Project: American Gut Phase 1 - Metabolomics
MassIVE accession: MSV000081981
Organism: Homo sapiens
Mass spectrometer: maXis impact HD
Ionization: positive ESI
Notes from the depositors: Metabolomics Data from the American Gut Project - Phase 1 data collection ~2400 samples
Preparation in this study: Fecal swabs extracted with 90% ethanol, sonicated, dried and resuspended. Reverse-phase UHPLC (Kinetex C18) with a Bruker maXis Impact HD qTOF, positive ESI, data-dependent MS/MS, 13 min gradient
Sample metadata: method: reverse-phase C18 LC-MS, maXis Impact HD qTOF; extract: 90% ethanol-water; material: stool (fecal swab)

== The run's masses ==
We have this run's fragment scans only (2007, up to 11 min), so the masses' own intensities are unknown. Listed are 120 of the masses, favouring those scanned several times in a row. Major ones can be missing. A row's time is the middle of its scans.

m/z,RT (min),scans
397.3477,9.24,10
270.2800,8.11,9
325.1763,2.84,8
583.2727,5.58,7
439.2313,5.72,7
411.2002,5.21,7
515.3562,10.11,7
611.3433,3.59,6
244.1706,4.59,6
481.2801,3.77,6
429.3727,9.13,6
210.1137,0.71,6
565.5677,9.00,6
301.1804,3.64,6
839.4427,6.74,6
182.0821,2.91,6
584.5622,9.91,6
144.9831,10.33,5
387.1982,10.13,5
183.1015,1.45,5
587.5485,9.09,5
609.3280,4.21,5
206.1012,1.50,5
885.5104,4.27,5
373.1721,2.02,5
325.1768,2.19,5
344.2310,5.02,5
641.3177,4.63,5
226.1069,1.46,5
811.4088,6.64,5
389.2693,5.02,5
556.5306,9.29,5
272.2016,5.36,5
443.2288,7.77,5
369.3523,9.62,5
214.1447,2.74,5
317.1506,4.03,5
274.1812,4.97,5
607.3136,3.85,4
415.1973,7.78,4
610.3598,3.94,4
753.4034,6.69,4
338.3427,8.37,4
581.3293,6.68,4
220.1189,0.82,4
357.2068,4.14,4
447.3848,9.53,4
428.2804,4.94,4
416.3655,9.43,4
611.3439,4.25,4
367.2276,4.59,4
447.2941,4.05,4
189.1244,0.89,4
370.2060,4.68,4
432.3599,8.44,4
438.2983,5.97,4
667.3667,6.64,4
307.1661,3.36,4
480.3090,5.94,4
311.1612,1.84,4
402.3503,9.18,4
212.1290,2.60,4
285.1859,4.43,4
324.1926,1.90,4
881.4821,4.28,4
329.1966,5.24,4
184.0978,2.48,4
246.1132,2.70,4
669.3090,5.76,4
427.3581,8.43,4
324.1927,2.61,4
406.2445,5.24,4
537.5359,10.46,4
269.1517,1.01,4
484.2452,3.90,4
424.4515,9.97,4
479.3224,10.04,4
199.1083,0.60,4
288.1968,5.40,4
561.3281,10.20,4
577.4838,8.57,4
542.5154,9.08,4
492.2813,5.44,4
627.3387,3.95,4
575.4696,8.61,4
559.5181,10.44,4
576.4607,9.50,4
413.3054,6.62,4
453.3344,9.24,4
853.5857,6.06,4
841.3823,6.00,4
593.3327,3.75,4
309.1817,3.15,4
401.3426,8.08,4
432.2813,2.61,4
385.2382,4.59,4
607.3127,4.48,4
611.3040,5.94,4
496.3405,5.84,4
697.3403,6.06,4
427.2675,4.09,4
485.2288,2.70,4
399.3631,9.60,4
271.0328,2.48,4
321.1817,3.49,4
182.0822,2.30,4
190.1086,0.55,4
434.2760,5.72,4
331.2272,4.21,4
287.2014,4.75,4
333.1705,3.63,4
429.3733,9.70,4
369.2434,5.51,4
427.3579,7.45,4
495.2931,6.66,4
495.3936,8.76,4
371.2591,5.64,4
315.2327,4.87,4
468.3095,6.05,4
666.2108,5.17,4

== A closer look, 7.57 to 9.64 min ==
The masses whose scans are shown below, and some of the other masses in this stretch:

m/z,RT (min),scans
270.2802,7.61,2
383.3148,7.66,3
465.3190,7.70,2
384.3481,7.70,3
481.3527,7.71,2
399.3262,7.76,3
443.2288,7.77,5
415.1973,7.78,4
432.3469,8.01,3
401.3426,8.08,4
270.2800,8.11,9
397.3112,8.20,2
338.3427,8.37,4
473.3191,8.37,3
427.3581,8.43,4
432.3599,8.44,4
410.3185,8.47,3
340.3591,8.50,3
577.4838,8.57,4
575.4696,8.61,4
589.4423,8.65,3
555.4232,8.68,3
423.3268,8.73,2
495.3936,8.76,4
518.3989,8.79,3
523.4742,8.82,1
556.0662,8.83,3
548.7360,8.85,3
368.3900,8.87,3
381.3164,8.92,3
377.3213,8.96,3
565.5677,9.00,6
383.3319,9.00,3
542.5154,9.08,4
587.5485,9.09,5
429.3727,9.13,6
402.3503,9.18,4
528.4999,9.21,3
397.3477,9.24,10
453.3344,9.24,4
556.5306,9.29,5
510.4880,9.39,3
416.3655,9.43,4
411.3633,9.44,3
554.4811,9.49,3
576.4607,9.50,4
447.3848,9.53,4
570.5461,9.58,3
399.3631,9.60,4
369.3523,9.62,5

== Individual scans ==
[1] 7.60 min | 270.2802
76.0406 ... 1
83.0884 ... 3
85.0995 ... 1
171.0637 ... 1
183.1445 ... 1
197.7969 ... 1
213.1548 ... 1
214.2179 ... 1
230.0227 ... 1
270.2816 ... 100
Ion formula C17H36NO+; adduct and structure open. This scan alone may not settle the call.

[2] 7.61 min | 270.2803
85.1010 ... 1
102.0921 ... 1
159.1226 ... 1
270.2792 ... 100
Ion formula C17H36NO+; adduct and structure open.
Peaks: 270.2792 precursor; 102.0921 C5H12NO+; 85.1010 C6H13+
Possible structures for C17H35NO [M+H]+ (probability): Capsi-amide, CC(=O)NCCCCCCCCCCCCC(C)C 40%; 4-tridecylmorpholine, CCCCCCCCCCCCCN1CCOCC1 4%; none of these 56%

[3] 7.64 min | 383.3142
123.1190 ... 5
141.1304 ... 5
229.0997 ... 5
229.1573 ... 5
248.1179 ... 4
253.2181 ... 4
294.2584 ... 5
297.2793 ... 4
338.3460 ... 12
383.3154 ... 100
Ion formula C21H44NaO4+; adduct and structure open. Another ion of the same compound would help confirm this.

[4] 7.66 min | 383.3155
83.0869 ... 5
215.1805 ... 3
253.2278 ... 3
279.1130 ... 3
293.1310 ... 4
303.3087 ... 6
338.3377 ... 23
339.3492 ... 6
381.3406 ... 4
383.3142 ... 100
Best ion formula, uncertain: C21H44NaO4+. Another ion of the same compound would help confirm this.

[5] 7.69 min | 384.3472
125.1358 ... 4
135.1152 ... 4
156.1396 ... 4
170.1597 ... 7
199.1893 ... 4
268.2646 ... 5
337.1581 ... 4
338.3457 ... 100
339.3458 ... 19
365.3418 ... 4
Ion formula C23H46NO3+; adduct and structure open.

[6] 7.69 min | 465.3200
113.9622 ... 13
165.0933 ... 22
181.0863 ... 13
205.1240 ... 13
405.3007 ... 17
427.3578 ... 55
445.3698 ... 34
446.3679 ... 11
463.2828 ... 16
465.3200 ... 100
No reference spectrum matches. Formula: undetermined. Mass differences fit C2H4O2 to 405.3007.

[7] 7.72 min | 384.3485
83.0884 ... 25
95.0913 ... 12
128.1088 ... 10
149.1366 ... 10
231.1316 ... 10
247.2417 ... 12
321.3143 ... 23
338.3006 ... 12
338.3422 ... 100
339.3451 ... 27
Ion formula C23H46NO3+; adduct and structure open.

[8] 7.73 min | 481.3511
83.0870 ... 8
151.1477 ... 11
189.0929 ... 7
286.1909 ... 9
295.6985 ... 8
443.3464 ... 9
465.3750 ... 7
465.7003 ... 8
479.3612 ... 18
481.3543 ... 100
Best ion formula, uncertain: C26H50NaO6+. Another ion of the same compound would help confirm this.

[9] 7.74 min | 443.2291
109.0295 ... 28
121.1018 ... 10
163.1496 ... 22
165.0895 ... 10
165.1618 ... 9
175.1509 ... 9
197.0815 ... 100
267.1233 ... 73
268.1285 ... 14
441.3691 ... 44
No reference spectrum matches. Formula: undetermined. Low-mass fragments fit 163.1496 C12H19+, 121.1018 C9H13+, 109.0295 C6H5O2+.

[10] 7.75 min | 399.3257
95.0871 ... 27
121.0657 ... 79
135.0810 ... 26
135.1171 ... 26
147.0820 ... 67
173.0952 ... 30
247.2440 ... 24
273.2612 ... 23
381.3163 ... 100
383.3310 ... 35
Ion formula C27H43O2+; adduct and structure open. Class: Steroids and steroid derivatives.
Peaks: 381.3163 C27H41O+; 247.2440 C18H31+; 147.0820 C10H11O+; 135.1171 C10H15+; 135.0810 C9H11O+; 121.0657 C8H9O+
Possible structures (probability): Calcitriol, C=C1C(=CC=C2CCCC3(C)C2CCC3C(C)CCCC(C)(C)O)CC(O)CC1O as [M+H-H2O]+ 18%; 25-hydroxycholest-1,4-dien-3-one, CC(CCCC(C)(C)O)C1CCC2C3CCC4=CC(=O)C=CC4(C)C3CCC12C as [M+H]+ 12%; CC(C)CCCC(C)C1CCC2C3C=CC4=CC(=O)CC(O)C4(C)C3CCC12C as [M+H]+ 8%; none of these 62%

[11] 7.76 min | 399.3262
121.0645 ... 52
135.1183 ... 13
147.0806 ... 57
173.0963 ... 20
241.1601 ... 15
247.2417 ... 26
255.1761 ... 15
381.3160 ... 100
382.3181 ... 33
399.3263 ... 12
Ion C27H43O2+, likely [M+H]+ of C27H42O2; structure open.
Peaks: 399.3263 precursor; 381.3160 C27H41O+; 255.1761 C18H23O+; 241.1601 C17H21O+; 173.0963 C12H13O+; 147.0806 C10H11O+; 135.1183 C10H15+; 121.0645 C8H9O+
Possible structures for C27H42O2 [M+H]+ (probability): CC(CCCC(C)(C)O)C1CCC2C3CC=C4CC(=O)C=CC4(C)C3CCC12C 7%; CC(C)CCCC(C)C1CCC2C3C=CC4=CC(=O)CC(O)C4(C)C3CCC12C 5%; CC(C)CCCC(C)C1CCC2C3CCC4=CC(=O)C=CC4(C)C3CC(O)C12C 4%; none of these 84%

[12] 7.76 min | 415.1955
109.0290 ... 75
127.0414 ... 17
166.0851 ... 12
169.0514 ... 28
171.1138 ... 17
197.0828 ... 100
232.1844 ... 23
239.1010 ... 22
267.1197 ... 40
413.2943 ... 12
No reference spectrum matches. Formula: undetermined. Low-mass fragments fit 171.1138 C8H15N2O2+, 109.0290 C6H5O2+.

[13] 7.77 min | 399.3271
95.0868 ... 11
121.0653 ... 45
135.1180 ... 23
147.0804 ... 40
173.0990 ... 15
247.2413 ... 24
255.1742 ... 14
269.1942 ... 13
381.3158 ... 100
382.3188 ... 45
Ion formula C27H43O2+; adduct and structure open. This scan alone may not settle the call.
Peaks: 381.3158 C27H41O+; 147.0804 C10H11O+; 135.1180 C10H15+; 121.0653 C8H9O+; 95.0868 C7H11+
Possible structures (probability): Calcitriol, C=C1C(=CC=C2CCCC3(C)C2CCC3C(C)CCCC(C)(C)O)CC(O)CC1O as [M+H-H2O]+ 16%; 25-hydroxycholest-1,4-dien-3-one, CC(CCCC(C)(C)O)C1CCC2C3CCC4=CC(=O)C=CC4(C)C3CCC12C as [M+H]+ 11%; CC(C)CCCC(C)C1CCC2C3C=CC4=CC(=O)CC(O)C4(C)C3CCC12C as [M+H]+ 7%; none of these 66%

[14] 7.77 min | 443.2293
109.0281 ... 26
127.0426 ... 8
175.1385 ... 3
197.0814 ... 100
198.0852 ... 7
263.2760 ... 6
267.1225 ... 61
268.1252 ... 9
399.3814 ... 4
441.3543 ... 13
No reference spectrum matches. Formula candidates: C23H31N4O5+, score 0.15.

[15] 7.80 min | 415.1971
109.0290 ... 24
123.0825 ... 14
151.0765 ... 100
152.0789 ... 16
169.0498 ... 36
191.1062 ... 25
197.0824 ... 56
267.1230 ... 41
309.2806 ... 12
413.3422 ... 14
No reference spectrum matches. Formula: undetermined. Low-mass fragments fit 109.0290 C6H5O2+.

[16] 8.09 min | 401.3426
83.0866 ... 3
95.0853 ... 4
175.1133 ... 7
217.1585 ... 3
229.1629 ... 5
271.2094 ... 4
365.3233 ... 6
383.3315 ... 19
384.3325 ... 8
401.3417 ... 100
Ion formula C27H45O2+; adduct and structure open. Class: Steroids and steroid derivatives.
Peaks: 401.3417 precursor; 383.3315 C27H43O+; 365.3233 C27H41+; 175.1133 C12H15O+; 95.0853 C7H11+; 83.0866 C6H11+
Possible structures for C27H44O2 [M+H]+ (probability): alfacalcidol, C=C1C(=CC=C2CCCC3(C)C2CCC3C(C)CCCC(C)C)CC(O)CC1O 25%; 7-Oxocholesterol, CC(C)CCCC(C)C1CCC2C3C(=O)C=C4CC(O)CCC4(C)C3CCC12C 11%; 25-epoxycholesterol, CC(CCC1OC1(C)C)C1CCC2C3CC=C4CC(O)CCC4(C)C3CCC12C 7%; none of these 57%

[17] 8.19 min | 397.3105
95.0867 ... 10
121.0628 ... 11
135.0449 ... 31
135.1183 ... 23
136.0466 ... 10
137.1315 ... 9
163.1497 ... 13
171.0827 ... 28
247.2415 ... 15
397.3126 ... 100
Ion formula C27H41O2+; adduct and structure open.

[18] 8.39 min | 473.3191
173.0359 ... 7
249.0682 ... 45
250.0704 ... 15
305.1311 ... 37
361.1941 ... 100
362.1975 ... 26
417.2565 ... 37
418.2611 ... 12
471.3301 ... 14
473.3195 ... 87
Ion C29H46O3P+, likely [M+H]+ of C29H45O3P; structure open. Class: Benzene and substituted derivatives.
Peaks: 473.3195 precursor; 417.2565 C25H38O3P+; 361.1941 C21H30O3P+; 305.1311 C17H22O3P+; 249.0682 C13H14O3P+
Possible structures for C29H45O3P [M+H]+ (probability): CC(C)(C)c1ccc(OP(C)(=O)Oc2ccc(C(C)(C)C)cc2C(C)(C)C)c(C(C)(C)C)c1 25%; bis(2,4-ditert-butylphenyl) methyl phosphite, COP(Oc1ccc(C(C)(C)C)cc1C(C)(C)C)Oc1ccc(C(C)(C)C)cc1C(C)(C)C 14%; Cc1cc(C(C)(C)C)c(OP(O)Oc2ccc(C(C)(C)C)cc2C(C)(C)C)c(C(C)(C)C)c1 11%; none of these 50%

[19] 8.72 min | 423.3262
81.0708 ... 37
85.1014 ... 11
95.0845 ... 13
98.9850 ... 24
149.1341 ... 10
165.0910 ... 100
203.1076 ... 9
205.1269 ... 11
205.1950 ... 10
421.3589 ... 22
Ion formula C29H43O2+; adduct and structure open.
Peaks: 203.1076 C13H15O2+; 165.0910 C10H13O2+; 149.1341 C11H17+; 85.1014 C6H13+; 81.0708 C6H9+
Possible structures (probability): CC(C)=CCCC(C)=CC=CC(C)=CCCC1(C)CCc2c(C)c(O)c(C)c(C)c2O1 as [M+H]+ 20%; Vatiquinone, CC(C)=CCCC(C)=CCCC(C)=CCCC(C)(O)CCC1=C(C)C(=O)C(C)=C(C)C1=O as [M+H-H2O]+ 4%; none of these 76%

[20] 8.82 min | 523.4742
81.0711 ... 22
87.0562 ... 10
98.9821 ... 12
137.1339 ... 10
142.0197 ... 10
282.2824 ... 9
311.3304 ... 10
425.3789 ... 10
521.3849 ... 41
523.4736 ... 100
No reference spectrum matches. Formula: undetermined. Low-mass fragments fit 137.1339 C10H17+, 87.0562 C3H7N2O+, 81.0711 C6H9+.

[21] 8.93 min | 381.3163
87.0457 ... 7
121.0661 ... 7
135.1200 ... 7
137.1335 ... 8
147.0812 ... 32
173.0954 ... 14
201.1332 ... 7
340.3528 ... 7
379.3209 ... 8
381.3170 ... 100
Best ion formula, uncertain: C27H41O+. This spectrum alone may not be enough to confirm it.
Peaks: 381.3170 precursor; 147.0812 C10H11O+; 137.1335 C10H17+; 121.0661 C8H9O+
Possible structures (probability): Secalciferol, C=C1CCC(O)CC1=CC=C1CCCC2(C)C1CCC2C(C)CCC(O)C(C)(C)O as [M+H-2H2O]+ 13%; CC1=C(CCC(C)CO)OC2CC3C4CCC5CC(O)CCC5(C)C4CCC3(C)C12 as [M+H-2H2O]+ 6%; C=C(C)CC=CC(C)C1CCC2C3=CC=C4CC(O)CCC4(C)C3CCC21C as [M+H]+ 4%; CC(C=CC1CC1C)C1CCC2C3=CC=C4CC(O)CCC4(C)C3CCC21C as [M+H]+ 3%; none of these 74%

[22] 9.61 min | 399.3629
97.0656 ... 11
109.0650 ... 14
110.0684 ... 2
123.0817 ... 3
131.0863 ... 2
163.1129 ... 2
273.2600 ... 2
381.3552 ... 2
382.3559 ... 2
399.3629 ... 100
Ion formula C28H47O+; adduct and structure open.
Peaks: 399.3629 precursor; 381.3552 C28H45+; 273.2600 C20H33+; 163.1129 C11H15O+; 131.0863 C10H11+; 123.0817 C8H11O+; 109.0650 C7H9O+; 97.0656 C6H9O+

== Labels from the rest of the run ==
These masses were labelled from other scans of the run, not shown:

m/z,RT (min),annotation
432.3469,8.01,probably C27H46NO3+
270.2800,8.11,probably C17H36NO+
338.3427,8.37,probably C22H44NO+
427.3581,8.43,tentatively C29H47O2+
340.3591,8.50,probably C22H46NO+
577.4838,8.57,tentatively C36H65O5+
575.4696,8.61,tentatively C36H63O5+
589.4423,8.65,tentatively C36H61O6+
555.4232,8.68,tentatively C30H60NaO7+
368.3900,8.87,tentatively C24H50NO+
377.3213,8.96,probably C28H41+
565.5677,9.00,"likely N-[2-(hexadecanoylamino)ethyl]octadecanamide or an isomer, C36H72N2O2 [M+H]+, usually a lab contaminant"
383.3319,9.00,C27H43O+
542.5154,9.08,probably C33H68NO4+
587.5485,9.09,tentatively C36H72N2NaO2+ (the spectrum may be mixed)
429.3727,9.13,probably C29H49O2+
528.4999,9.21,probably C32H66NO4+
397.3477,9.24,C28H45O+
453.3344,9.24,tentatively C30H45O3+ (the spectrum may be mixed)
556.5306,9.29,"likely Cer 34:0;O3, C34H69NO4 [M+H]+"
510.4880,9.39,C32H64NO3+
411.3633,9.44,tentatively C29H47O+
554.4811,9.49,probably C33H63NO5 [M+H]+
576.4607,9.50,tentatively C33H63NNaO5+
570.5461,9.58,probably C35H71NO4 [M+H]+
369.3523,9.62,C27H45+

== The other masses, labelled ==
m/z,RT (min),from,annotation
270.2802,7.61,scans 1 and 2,probably C17H36NO+
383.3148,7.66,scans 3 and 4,probably C21H44NaO4+
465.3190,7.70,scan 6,unknown
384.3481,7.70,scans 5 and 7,probably C23H46NO3+
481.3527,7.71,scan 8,tentatively C26H50NaO6+
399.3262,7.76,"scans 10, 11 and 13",probably C27H42O2 [M+H]+
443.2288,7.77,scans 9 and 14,unknown
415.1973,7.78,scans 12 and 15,unknown
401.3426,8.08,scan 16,C27H45O2+
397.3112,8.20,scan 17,probably C27H41O2+
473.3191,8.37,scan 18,probably C29H45O3P [M+H]+
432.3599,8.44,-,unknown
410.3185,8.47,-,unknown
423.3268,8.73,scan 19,C29H43O2+
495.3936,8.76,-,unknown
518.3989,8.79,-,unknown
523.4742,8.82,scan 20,unknown
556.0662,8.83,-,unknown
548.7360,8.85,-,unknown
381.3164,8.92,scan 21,tentatively C27H41O+
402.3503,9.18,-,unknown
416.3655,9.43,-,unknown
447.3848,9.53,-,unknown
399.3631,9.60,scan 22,C28H47O+